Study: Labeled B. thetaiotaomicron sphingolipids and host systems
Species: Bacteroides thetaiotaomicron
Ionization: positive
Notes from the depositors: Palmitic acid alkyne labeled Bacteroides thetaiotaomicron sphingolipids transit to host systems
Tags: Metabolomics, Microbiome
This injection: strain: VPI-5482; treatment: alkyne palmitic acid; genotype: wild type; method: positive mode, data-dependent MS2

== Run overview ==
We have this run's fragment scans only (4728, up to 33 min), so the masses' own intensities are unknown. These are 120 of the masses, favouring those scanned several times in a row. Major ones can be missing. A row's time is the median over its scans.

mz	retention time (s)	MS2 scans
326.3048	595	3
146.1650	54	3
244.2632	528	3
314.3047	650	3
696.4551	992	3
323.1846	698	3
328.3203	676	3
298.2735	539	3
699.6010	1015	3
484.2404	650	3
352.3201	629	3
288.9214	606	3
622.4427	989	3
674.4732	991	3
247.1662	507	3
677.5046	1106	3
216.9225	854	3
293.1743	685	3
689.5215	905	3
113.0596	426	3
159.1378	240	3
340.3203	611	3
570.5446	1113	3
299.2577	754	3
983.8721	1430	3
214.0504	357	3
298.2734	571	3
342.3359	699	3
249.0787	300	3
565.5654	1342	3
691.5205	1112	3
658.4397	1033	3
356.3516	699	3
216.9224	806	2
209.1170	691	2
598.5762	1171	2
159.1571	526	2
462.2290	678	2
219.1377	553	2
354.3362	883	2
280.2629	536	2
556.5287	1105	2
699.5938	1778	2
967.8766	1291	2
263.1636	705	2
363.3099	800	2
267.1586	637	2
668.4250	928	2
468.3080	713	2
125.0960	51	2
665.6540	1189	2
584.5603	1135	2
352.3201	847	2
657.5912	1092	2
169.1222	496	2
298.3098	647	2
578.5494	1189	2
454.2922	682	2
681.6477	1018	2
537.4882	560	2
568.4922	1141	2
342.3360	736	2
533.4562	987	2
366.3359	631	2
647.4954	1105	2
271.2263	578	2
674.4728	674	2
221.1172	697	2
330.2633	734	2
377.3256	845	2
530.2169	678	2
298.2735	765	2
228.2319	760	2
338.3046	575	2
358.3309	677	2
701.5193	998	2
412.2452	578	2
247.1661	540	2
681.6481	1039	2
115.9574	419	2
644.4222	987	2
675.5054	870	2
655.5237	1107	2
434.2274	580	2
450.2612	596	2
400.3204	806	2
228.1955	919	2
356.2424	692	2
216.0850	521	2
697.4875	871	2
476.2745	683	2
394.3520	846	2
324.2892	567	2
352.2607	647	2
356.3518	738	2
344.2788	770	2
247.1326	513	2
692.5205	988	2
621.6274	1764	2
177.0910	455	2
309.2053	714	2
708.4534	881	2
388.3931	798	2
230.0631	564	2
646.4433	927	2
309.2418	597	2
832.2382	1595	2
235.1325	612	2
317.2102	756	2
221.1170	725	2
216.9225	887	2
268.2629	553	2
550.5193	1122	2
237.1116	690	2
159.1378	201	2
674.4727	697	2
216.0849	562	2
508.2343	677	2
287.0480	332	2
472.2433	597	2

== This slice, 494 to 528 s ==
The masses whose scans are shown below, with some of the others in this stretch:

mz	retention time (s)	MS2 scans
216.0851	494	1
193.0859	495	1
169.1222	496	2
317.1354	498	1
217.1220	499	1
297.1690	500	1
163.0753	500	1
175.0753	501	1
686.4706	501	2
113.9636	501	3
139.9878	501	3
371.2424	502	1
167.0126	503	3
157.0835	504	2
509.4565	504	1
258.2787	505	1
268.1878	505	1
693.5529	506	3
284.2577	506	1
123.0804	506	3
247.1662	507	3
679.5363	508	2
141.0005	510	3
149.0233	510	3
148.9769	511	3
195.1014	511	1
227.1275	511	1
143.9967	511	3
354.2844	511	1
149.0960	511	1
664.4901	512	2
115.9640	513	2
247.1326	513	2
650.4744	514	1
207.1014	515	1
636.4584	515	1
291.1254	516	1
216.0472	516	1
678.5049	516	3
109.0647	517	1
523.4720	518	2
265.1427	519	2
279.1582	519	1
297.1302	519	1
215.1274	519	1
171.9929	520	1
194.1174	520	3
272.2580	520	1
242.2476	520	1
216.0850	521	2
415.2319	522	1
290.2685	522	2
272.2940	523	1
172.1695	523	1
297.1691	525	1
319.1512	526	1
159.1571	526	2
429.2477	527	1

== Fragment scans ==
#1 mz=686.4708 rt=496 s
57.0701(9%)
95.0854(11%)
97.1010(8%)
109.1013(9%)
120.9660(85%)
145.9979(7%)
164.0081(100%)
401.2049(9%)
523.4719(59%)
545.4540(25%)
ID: C35H70NNaO8P+; most likely C35H70NO8P as [M+Na]+. No structure assigned. (p = 0.94). Class: Glycerophospholipids.
Peaks:
- 57.0701 = C4H9+
- 95.0854 = C7H11+
- 97.1010 = C7H13+
- 109.1013 = C8H13+
- 145.9979 = C2H6NNaO3P+
- 164.0081 = C2H8NNaO4P+
- 401.2049 = C18H35NaO6P+
- 523.4719 = C33H63O4+
- 545.4540 = C33H62NaO4+

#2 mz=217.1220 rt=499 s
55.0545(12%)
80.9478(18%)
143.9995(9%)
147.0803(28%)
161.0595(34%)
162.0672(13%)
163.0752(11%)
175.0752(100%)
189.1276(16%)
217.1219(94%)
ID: Composition C14H17O2+; not identified further. (p = 1.00).
Peaks:
- 55.0545 = C4H7+
- 147.0803 = C10H11O+ (loss of C4H6O)
- 161.0595 = C10H9O2+ (loss of C4H8)
- 162.0672 = C10H10O2+•
- 163.0752 = C10H11O2+ (loss of C4H6)
- 175.0752 = C11H11O2+ (loss of C3H6)
- 189.1276 = C13H17O+ (loss of CO)
- 217.1219 = precursor

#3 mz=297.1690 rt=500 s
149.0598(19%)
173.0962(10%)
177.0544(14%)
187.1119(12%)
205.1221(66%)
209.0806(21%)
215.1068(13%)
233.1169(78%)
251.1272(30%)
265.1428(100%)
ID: C16H25O5+; most likely C16H24O5 as [M+H]+. No structure assigned. (p = 0.81).
Peaks:
- 149.0598 = C9H9O2+
- 187.1119 = C13H15O+
- 205.1221 = C13H17O2+ (loss of C3H8O3)
- 209.0806 = C11H13O4+ (loss of C5H12O)
- 215.1068 = C14H15O2+
- 233.1169 = C14H17O3+
- 251.1272 = C14H19O4+ (loss of C2H6O)
- 265.1428 = C15H21O4+ (loss of CH4O)

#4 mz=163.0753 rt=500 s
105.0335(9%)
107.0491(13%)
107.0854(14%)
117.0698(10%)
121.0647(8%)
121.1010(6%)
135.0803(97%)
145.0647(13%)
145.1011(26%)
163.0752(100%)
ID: Composition C10H11O2+; not identified further. (p = 1.00).
Peaks:
- 105.0335 = C7H5O+ (loss of C3H6O)
- 107.0491 = C7H7O+ (loss of C3H4O)
- 107.0854 = C8H11+ (loss of C2O2)
- 117.0698 = C9H9+ (loss of CH2O2)
- 121.0647 = C8H9O+ (loss of C2H2O)
- 135.0803 = C9H11O+ (loss of CO)
- 145.0647 = C10H9O+ (loss of H2O)
- 163.0752 = precursor

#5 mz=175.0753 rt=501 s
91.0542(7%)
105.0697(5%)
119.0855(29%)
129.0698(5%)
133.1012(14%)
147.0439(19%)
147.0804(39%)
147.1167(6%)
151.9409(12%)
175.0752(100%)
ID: Composition C11H11O2+; not identified further. (p = 1.00).
Peaks:
- 91.0542 = C7H7+ (loss of C4H4O2)
- 105.0697 = C8H9+ (loss of C3H2O2)
- 119.0855 = C9H11+ (loss of C2O2)
- 129.0698 = C10H9+ (loss of CH2O2)
- 147.0439 = C9H7O2+ (loss of C2H4)
- 147.0804 = C10H11O+ (loss of CO)
- 175.0752 = precursor

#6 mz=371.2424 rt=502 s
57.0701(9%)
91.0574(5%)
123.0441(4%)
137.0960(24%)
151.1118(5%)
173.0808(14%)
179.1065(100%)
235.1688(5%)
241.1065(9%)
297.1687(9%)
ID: Best ion formula, uncertain: C20H35O6+. (p = 0.68).
Peaks:
- 57.0701 = C4H9+
- 123.0441 = C7H7O2+
- 137.0960 = C9H13O+
- 151.1118 = C10H15O+
- 173.0808 = C8H13O4+
- 179.1065 = C11H15O2+
- 235.1688 = C15H23O2+
- 241.1065 = C12H17O5+
- 297.1687 = C16H25O5+ (loss of C4H10O)

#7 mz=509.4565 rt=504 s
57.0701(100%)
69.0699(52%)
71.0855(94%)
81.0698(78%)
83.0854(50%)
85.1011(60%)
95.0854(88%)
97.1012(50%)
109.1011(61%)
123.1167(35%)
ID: Composition C32H61O4+; not identified further. (p = 0.92). Class: Glycerolipids. May be an in-source fragment.
Peaks:
- 57.0701 = C4H9+
- 69.0699 = C5H9+
- 71.0855 = C5H11+
- 81.0698 = C6H9+
- 83.0854 = C6H11+
- 85.1011 = C6H13+
- 95.0854 = C7H11+
- 97.1012 = C7H13+
- 109.1011 = C8H13+
- 123.1167 = C9H15+

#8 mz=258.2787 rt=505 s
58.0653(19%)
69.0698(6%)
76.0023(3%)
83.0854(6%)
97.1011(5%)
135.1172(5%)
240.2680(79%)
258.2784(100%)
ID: C16H36NO+; most likely C16H35NO as [M+H]+. No structure assigned. (p = 0.95).
Peaks:
- 58.0653 = C3H8N+
- 69.0698 = C5H9+
- 83.0854 = C6H11+
- 97.1011 = C7H13+
- 240.2680 = C16H34N+ (loss of H2O)
- 258.2784 = precursor
Structure candidates for C16H35NO [M+H]+, most likely first:
- 1-aminohexadecan-2-ol, CCCCCCCCCCCCCCC(O)CN: 0.22
- CCCCCCCCCCCCC(O)CCCN (in silico): 0.03
- none of these: 0.75

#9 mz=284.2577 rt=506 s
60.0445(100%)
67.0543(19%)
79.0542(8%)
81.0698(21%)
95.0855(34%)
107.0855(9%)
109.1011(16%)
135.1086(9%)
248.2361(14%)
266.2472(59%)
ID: Composition C17H34NO2+; not identified further. (p = 1.00).
Peaks:
- 60.0445 = C2H6NO+
- 67.0543 = C5H7+
- 79.0542 = C6H7+
- 81.0698 = C6H9+
- 95.0855 = C7H11+
- 107.0855 = C8H11+
- 109.1011 = C8H13+
- 248.2361 = C17H30N+ (loss of 2 H2O)
- 266.2472 = C17H32NO+ (loss of H2O)

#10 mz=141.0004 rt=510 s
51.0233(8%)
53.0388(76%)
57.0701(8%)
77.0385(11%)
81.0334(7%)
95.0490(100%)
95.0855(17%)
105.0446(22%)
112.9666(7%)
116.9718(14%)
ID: Composition C6H5O2S+; not identified further. Much of the strong signal is not assigned to this ion.

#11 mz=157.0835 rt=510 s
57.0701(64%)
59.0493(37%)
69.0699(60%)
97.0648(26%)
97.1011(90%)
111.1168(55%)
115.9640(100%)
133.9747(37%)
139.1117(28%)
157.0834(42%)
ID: Best ion formula, uncertain: C6H14NaO3+. The call may need more than this one scan. Much of the strong signal is not assigned to this ion.

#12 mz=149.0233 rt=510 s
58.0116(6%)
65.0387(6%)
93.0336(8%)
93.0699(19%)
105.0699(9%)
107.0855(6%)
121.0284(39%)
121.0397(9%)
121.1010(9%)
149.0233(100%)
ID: Composition C8H5O3+; not identified further.

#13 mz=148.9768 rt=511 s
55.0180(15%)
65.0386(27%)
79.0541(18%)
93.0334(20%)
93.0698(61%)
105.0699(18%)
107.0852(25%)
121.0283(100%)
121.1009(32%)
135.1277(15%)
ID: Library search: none. No confident formula.

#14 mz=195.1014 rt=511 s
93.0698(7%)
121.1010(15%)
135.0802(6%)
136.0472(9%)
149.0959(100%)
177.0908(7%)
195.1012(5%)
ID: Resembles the [M+H-H2O]+ spectrum of 3,4-dihydroxyphenylglycol (OCC(O)c1ccc(O)c(O)c1, m/z 153.0546); the precursor differs by +C3H6. That gives C11H15O3+. The link is tentative.
Peaks:
- 93.0698 = C7H9+
- 121.1010 = C9H13+ (loss of C2H2O3)
- 135.0802 = C9H11O+ (loss of C2H4O2)
- 149.0959 = C10H13O+ (loss of CH2O2)
- 177.0908 = C11H13O2+ (loss of H2O)
- 195.1012 = precursor

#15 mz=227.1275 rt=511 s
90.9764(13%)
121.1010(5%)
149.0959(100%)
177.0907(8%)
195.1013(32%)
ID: C12H19O4+; most likely C12H18O4 as [M+H]+. No structure assigned. (p = 0.97).
Peaks:
- 121.1010 = C9H13+
- 149.0959 = C10H13O+ (loss of C2H6O3)
- 177.0907 = C11H13O2+
- 195.1013 = C11H15O3+ (loss of CH4O)

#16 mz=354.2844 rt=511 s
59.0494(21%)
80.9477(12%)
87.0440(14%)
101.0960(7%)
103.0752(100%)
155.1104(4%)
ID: C17H40NO6+; most likely C17H36O6 as [M+NH4]+. No structure assigned. (p = 0.91). Class: Organooxygen compounds.
Peaks:
- 59.0494 = C3H7O+
- 87.0440 = C4H7O2+
- 101.0960 = C6H13O+
- 103.0752 = C5H11O2+
Structure candidates for C17H36O6 [M+NH4]+, most likely first:
- CCCCOCCOCCOCOCCOCCOCCCC: 0.37
- none of these: 0.63

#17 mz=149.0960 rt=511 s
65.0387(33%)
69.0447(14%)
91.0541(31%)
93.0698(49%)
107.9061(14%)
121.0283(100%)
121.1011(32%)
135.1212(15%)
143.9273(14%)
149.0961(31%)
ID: Composition C10H13O+; not identified further. May be an in-source fragment.

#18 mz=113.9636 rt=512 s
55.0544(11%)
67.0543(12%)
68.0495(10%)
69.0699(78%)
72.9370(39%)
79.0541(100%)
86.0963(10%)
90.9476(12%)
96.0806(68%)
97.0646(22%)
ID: Likely iron adduct ion: FeC2H4NO+. (p = 0.97)

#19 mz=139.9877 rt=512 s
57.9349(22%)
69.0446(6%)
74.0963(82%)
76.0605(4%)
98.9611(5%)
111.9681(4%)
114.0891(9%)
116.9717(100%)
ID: Likely inorganic or metal-containing ion. A better scan would help confirm this. (p = 0.78)

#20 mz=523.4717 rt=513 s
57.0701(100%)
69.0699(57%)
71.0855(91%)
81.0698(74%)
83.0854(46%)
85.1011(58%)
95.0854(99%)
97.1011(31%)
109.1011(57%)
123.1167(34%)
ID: Composition C33H63O4+; not identified further. (p = 1.00). Class: Glycerolipids.
Peaks:
- 57.0701 = C4H9+
- 69.0699 = C5H9+
- 71.0855 = C5H11+
- 81.0698 = C6H9+
- 83.0854 = C6H11+
- 85.1011 = C6H13+
- 95.0854 = C7H11+
- 97.1011 = C7H13+
- 109.1011 = C8H13+
- 123.1167 = C9H15+

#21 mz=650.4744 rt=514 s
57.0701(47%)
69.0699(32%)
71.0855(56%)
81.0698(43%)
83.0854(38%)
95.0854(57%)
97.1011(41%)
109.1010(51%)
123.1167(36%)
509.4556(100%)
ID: Lipid: PE 29:0 (C34H68NO8P, [M+H]+). Sum composition; the individual chains are not resolved.
Peaks:
- 57.0701 = C4H9+
- 69.0699 = C5H9+
- 71.0855 = C5H11+
- 81.0698 = C6H9+
- 83.0854 = C6H11+
- 95.0854 = C7H11+
- 97.1011 = C7H13+
- 109.1010 = C8H13+
- 123.1167 = C9H15+
- 509.4556 = C32H61O4+

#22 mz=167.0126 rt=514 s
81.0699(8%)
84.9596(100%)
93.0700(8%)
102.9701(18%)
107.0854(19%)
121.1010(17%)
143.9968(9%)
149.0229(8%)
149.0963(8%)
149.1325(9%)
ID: Likely calcium adduct ion: CaC5H7N2O2+. (p = 0.54)

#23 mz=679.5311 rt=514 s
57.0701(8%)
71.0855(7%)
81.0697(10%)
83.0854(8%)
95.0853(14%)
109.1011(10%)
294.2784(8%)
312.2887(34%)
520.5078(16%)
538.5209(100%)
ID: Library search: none. No confident formula. By mass alone: 109.1011 C8H13+, 95.0853 C7H11+, 83.0854 C6H11+, 81.0697 C6H9+, 71.0855 C5H11+, 57.0701 C4H9+.

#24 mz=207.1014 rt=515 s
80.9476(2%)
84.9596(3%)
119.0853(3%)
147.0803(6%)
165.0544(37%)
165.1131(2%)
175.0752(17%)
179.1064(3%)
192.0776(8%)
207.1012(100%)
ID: Composition C12H15O3+; not identified further. (p = 1.00).
Peaks:
- 119.0853 = C9H11+ (loss of C3H4O3)
- 147.0803 = C10H11O+ (loss of C2H4O2)
- 165.0544 = C9H9O3+ (loss of C3H6)
- 175.0752 = C11H11O2+ (loss of CH4O)
- 179.1064 = C11H15O2+ (loss of CO)
- 192.0776 = C11H12O3+•
- 207.1012 = precursor

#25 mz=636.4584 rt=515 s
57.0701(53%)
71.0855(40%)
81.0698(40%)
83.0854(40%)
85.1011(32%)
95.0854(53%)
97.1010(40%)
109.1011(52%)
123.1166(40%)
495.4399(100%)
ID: Fragments are those of a phosphatidylethanolamine. Mass fits PE 28:0, C33H66NO8P, as [M+H]+.
Peaks:
- 57.0701 = C4H9+
- 71.0855 = C5H11+
- 81.0698 = C6H9+
- 83.0854 = C6H11+
- 85.1011 = C6H13+
- 95.0854 = C7H11+
- 97.1010 = C7H13+
- 109.1011 = C8H13+
- 123.1166 = C9H15+
- 495.4399 = C31H59O4+

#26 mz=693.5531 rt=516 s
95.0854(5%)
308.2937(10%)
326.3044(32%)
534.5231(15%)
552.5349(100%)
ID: C37H78N2O7P+; most likely C37H77N2O7P as [M+H]+. No structure assigned. (p = 0.97). Class: Organic phosphoric acids and derivatives.
Peaks:
- 95.0854 = C7H11+
- 308.2937 = C20H38NO+
- 326.3044 = C20H40NO2+
- 534.5231 = C35H68NO2+
- 552.5349 = C35H70NO3+

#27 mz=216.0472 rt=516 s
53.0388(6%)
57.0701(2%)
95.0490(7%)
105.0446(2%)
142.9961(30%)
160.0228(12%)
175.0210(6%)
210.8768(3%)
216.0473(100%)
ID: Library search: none. No confident formula.

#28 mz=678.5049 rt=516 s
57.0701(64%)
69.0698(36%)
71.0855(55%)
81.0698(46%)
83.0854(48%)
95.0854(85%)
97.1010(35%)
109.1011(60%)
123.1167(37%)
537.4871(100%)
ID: Level 3: PE 31:0 | C36H72NO8P | [M+H]+.
Peaks:
- 57.0701 = C4H9+
- 69.0698 = C5H9+
- 71.0855 = C5H11+
- 81.0698 = C6H9+
- 83.0854 = C6H11+
- 95.0854 = C7H11+
- 97.1010 = C7H13+
- 109.1011 = C8H13+
- 123.1167 = C9H15+
- 537.4871 = C34H65O4+

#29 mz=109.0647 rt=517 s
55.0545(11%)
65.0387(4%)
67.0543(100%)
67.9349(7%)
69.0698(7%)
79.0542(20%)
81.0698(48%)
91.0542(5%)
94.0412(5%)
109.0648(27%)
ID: C7H9O+; most likely C7H8O as [M+H]+. No structure assigned. (p = 0.99).
Peaks:
- 55.0545 = C4H7+ (loss of C3H2O)
- 65.0387 = C5H5+ (loss of C2H4O)
- 67.0543 = C5H7+ (loss of C2H2O)
- 79.0542 = C6H7+ (loss of CH2O)
- 81.0698 = C6H9+ (loss of CO)
- 91.0542 = C7H7+ (loss of H2O)
- 109.0648 = precursor

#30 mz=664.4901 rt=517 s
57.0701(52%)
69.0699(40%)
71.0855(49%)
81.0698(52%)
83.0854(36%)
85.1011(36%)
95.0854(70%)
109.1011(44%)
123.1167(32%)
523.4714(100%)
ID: Lipid: PE 30:0 (C35H70NO8P, [M+H]+).
Peaks:
- 57.0701 = C4H9+
- 69.0699 = C5H9+
- 71.0855 = C5H11+
- 81.0698 = C6H9+
- 83.0854 = C6H11+
- 85.1011 = C6H13+
- 95.0854 = C7H11+
- 109.1011 = C8H13+
- 123.1167 = C9H15+
- 523.4714 = C33H63O4+

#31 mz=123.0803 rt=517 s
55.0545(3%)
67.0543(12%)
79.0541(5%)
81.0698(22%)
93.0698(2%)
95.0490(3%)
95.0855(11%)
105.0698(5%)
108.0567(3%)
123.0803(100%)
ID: C8H11O+; most likely C8H10O as [M+H]+. No structure assigned. (p = 0.95). Class: Phenols.
Peaks:
- 55.0545 = C4H7+ (loss of C4H4O)
- 67.0543 = C5H7+ (loss of C3H4O)
- 79.0541 = C6H7+ (loss of C2H4O)
- 81.0698 = C6H9+ (loss of C2H2O)
- 93.0698 = C7H9+ (loss of CH2O)
- 95.0490 = C6H7O+ (loss of C2H4)
- 95.0855 = C7H11+ (loss of CO)
- 105.0698 = C8H9+ (loss of H2O)
- 108.0567 = C7H8O+•
- 123.0803 = precursor
Structure candidates for C8H10O [M+H]+, most likely first:
- 3,4-Xylenol, Cc1ccc(O)cc1C: 0.06
- 2-Methylbenzyl alcohol, Cc1ccccc1CO: 0.04
- 2,4-dimethylphenol, Cc1ccc(O)c(C)c1: 0.04
- 4-Ethylphenol, CCc1ccc(O)cc1: 0.04
- 2,6-Xylenol, Cc1cccc(C)c1O: 0.04
- none of these: 0.78

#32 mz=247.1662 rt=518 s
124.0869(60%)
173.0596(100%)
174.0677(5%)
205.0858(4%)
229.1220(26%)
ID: Best ion formula, uncertain: C12H19N6+. The call may need more than this one scan. Much of the strong signal is not assigned to this ion.

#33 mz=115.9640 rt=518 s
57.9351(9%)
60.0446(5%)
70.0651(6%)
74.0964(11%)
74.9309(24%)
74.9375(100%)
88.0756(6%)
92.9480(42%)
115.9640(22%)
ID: Likely inorganic or metal-containing ion. (p = 0.80)

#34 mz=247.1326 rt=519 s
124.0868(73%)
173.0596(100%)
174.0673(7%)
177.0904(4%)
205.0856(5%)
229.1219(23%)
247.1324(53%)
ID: Composition C15H19O3+; not identified further. (p = 0.98).
Peaks:
- 173.0596 = C11H9O2+ (loss of C4H10O)
- 177.0904 = C11H13O2+ (loss of C4H6O)
- 205.0856 = C12H13O3+ (loss of C3H6)
- 229.1219 = C15H17O2+ (loss of H2O)
- 247.1324 = precursor

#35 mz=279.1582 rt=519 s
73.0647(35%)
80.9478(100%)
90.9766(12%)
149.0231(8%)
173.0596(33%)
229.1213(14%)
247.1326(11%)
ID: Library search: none. No confident formula. Losses from the precursor: CH4O to 247.1326. By mass alone: 73.0647 C4H9O+.

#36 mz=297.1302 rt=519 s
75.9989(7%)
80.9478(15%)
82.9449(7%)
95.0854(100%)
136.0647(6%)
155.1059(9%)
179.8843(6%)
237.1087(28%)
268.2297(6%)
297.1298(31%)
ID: Best ion formula, uncertain: C13H22NaO6+. The call may need more than this one scan. (p = 0.60).
Peaks:
- 95.0854 = C7H11+
- 155.1059 = C9H15O2+
- 237.1087 = C11H18NaO4+ (loss of C2H4O2)
- 297.1298 = precursor
Structure candidates for C13H22O6 [M+Na]+, most likely first:
- 2,2-bis(acetyloxymethyl)pentyl acetate, CCCC(COC(C)=O)(COC(C)=O)COC(C)=O: 0.13
- none of these: 0.87

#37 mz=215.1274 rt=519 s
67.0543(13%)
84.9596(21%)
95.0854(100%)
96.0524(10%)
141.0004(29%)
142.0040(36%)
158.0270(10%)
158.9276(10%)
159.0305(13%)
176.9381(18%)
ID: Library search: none. No confident formula. By mass alone: 95.0854 C7H11+, 67.0543 C5H7+.

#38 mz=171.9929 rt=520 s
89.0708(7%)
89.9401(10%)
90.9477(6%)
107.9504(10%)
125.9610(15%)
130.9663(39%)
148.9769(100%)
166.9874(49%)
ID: Likely inorganic or metal-containing ion. (p = 0.80)

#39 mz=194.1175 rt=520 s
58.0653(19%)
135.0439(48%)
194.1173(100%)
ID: Tentatively (4-carboxyphenyl)methyl-trimethylazanium, C[N+](C)(C)Cc1ccc(C(=O)O)cc1 or a related isomer (C11H16NO2, [M]+). (p = 0.52).
Peaks:
- 58.0653 = C3H8N+
- 135.0439 = C8H7O2+ (loss of C3H9N)
- 194.1173 = precursor
Structure candidates for C11H16NO2 [M]+, most likely first:
- (4-carboxyphenyl)methyl-trimethylazanium, C[N+](C)(C)Cc1ccc(C(=O)O)cc1: 0.35
- (3-carboxyphenyl)methyl-trimethylazanium, C[N+](C)(C)Cc1cccc(C(=O)O)c1: 0.06
- none of these: 0.59

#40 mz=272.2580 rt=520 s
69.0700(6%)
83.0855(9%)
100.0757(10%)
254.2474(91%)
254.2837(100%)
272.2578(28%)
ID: C16H34NO2+; most likely C16H33NO2 as [M+H]+. No structure assigned.

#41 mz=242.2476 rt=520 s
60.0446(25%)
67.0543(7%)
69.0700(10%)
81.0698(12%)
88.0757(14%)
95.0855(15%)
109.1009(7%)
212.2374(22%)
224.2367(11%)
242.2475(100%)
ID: Composition C15H32NO+; not identified further. (p = 1.00).
Peaks:
- 60.0446 = C2H6NO+
- 67.0543 = C5H7+
- 69.0700 = C5H9+
- 81.0698 = C6H9+
- 88.0757 = C4H10NO+
- 95.0855 = C7H11+
- 109.1009 = C8H13+
- 212.2374 = C14H30N+ (loss of CH2O)
- 224.2367 = C15H30N+ (loss of H2O)
- 242.2475 = precursor

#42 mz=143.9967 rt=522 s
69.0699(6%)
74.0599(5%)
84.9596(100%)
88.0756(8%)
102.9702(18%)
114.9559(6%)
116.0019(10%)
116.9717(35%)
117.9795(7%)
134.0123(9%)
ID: Likely inorganic or metal-containing ion. (p = 0.80)

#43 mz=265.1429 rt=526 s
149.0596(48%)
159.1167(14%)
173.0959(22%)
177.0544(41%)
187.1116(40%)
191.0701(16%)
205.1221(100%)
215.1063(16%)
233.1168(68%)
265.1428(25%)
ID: Composition C15H21O4+; not identified further. (p = 1.00).
Peaks:
- 149.0596 = C9H9O2+
- 159.1167 = C12H15+
- 173.0959 = C12H13O+ (loss of C3H8O3)
- 177.0544 = C10H9O3+ (loss of C5H12O)
- 187.1116 = C13H15O+ (loss of C2H6O3)
- 191.0701 = C11H11O3+ (loss of C4H10O)
- 205.1221 = C13H17O2+ (loss of C2H4O2)
- 215.1063 = C14H15O2+
- 233.1168 = C14H17O3+ (loss of CH4O)
- 265.1428 = precursor

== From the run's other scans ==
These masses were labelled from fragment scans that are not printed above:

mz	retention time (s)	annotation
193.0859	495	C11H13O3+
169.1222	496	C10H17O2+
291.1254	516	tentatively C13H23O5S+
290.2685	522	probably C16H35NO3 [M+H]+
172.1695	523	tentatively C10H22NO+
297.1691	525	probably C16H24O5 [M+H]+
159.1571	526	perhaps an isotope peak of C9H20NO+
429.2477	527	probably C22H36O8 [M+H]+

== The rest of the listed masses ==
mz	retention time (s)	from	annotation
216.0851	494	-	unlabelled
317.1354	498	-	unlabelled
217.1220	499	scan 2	C14H17O2+
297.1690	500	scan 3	probably C16H24O5 [M+H]+
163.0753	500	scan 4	C10H11O2+
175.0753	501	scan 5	C11H11O2+
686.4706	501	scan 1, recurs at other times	probably C35H70NO8P [M+Na]+ (perhaps background, or a peak's tail)
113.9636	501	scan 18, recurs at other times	probably an iron adduct ion (perhaps background, or a peak's tail)
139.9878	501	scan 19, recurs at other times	probably an inorganic or metal-containing ion (perhaps background, or a peak's tail)
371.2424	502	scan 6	tentatively C20H35O6+
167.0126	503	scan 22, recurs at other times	probably a calcium adduct ion (perhaps background, or a peak's tail)
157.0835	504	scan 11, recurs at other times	tentatively C6H14NaO3+ (the spectrum may be mixed) (perhaps background, or a peak's tail)
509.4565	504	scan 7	C32H61O4+
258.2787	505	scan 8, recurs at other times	probably C16H35NO [M+H]+ (perhaps background, or a peak's tail)
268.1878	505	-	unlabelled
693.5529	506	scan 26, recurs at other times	probably C37H77N2O7P [M+H]+ (perhaps background, or a peak's tail)
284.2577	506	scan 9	C17H34NO2+
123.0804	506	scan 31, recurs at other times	probably C8H10O [M+H]+ (perhaps background, or a peak's tail)
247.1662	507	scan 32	tentatively C12H19N6+ (the spectrum may be mixed)
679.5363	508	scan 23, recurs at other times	unlabelled (perhaps background, or a peak's tail)
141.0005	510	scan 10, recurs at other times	probably C6H5O2S+ (the spectrum may be mixed) (perhaps background, or a peak's tail)
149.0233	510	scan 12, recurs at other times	probably C8H5O3+ (perhaps background, or a peak's tail)
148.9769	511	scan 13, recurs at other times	unlabelled (perhaps background, or a peak's tail)
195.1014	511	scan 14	C11H15O3+
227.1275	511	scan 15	probably C12H18O4 [M+H]+
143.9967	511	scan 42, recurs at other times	probably an inorganic or metal-containing ion (perhaps background, or a peak's tail)
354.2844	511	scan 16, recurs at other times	probably C17H36O6 [M+NH4]+ (perhaps background, or a peak's tail)
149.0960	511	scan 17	probably C10H13O+
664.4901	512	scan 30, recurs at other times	PE 30:0, C35H70NO8P [M+H]+ (perhaps background, or a peak's tail)
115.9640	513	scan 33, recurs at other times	probably an inorganic or metal-containing ion (perhaps background, or a peak's tail)
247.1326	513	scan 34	C15H19O3+
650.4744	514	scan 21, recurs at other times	PE 29:0, C34H68NO8P [M+H]+ (perhaps background, or a peak's tail)
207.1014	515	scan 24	C12H15O3+
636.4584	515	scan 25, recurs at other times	PE 28:0, C33H66NO8P [M+H]+ (perhaps background, or a peak's tail)
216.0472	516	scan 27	unlabelled
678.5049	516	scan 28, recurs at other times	PE 31:0, C36H72NO8P [M+H]+ (perhaps background, or a peak's tail)
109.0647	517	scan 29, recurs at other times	probably C7H8O [M+H]+ (perhaps background, or a peak's tail)
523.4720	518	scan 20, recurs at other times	C33H63O4+ (perhaps background, or a peak's tail)
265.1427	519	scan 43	C15H21O4+
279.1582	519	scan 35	unlabelled
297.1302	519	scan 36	tentatively C13H22NaO6+
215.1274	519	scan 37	unlabelled
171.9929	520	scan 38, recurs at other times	probably an inorganic or metal-containing ion (perhaps background, or a peak's tail)
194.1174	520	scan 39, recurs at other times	tentatively (4-carboxyphenyl)methyl-trimethylazanium or an isomer, C11H16NO2 [M]+, usually a lab contaminant (perhaps background, or a peak's tail)
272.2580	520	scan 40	probably C16H33NO2 [M+H]+
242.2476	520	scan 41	C15H32NO+
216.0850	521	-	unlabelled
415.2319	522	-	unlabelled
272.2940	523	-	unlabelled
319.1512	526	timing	probably [M+Na]+ of the molecule that gives 297.1691 (C16H24O5)

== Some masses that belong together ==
- At 525 s, 2 masses probably come from one molecule, C16H24O5: 297.1691 [M+H]+ and 319.1512 [M+Na]+.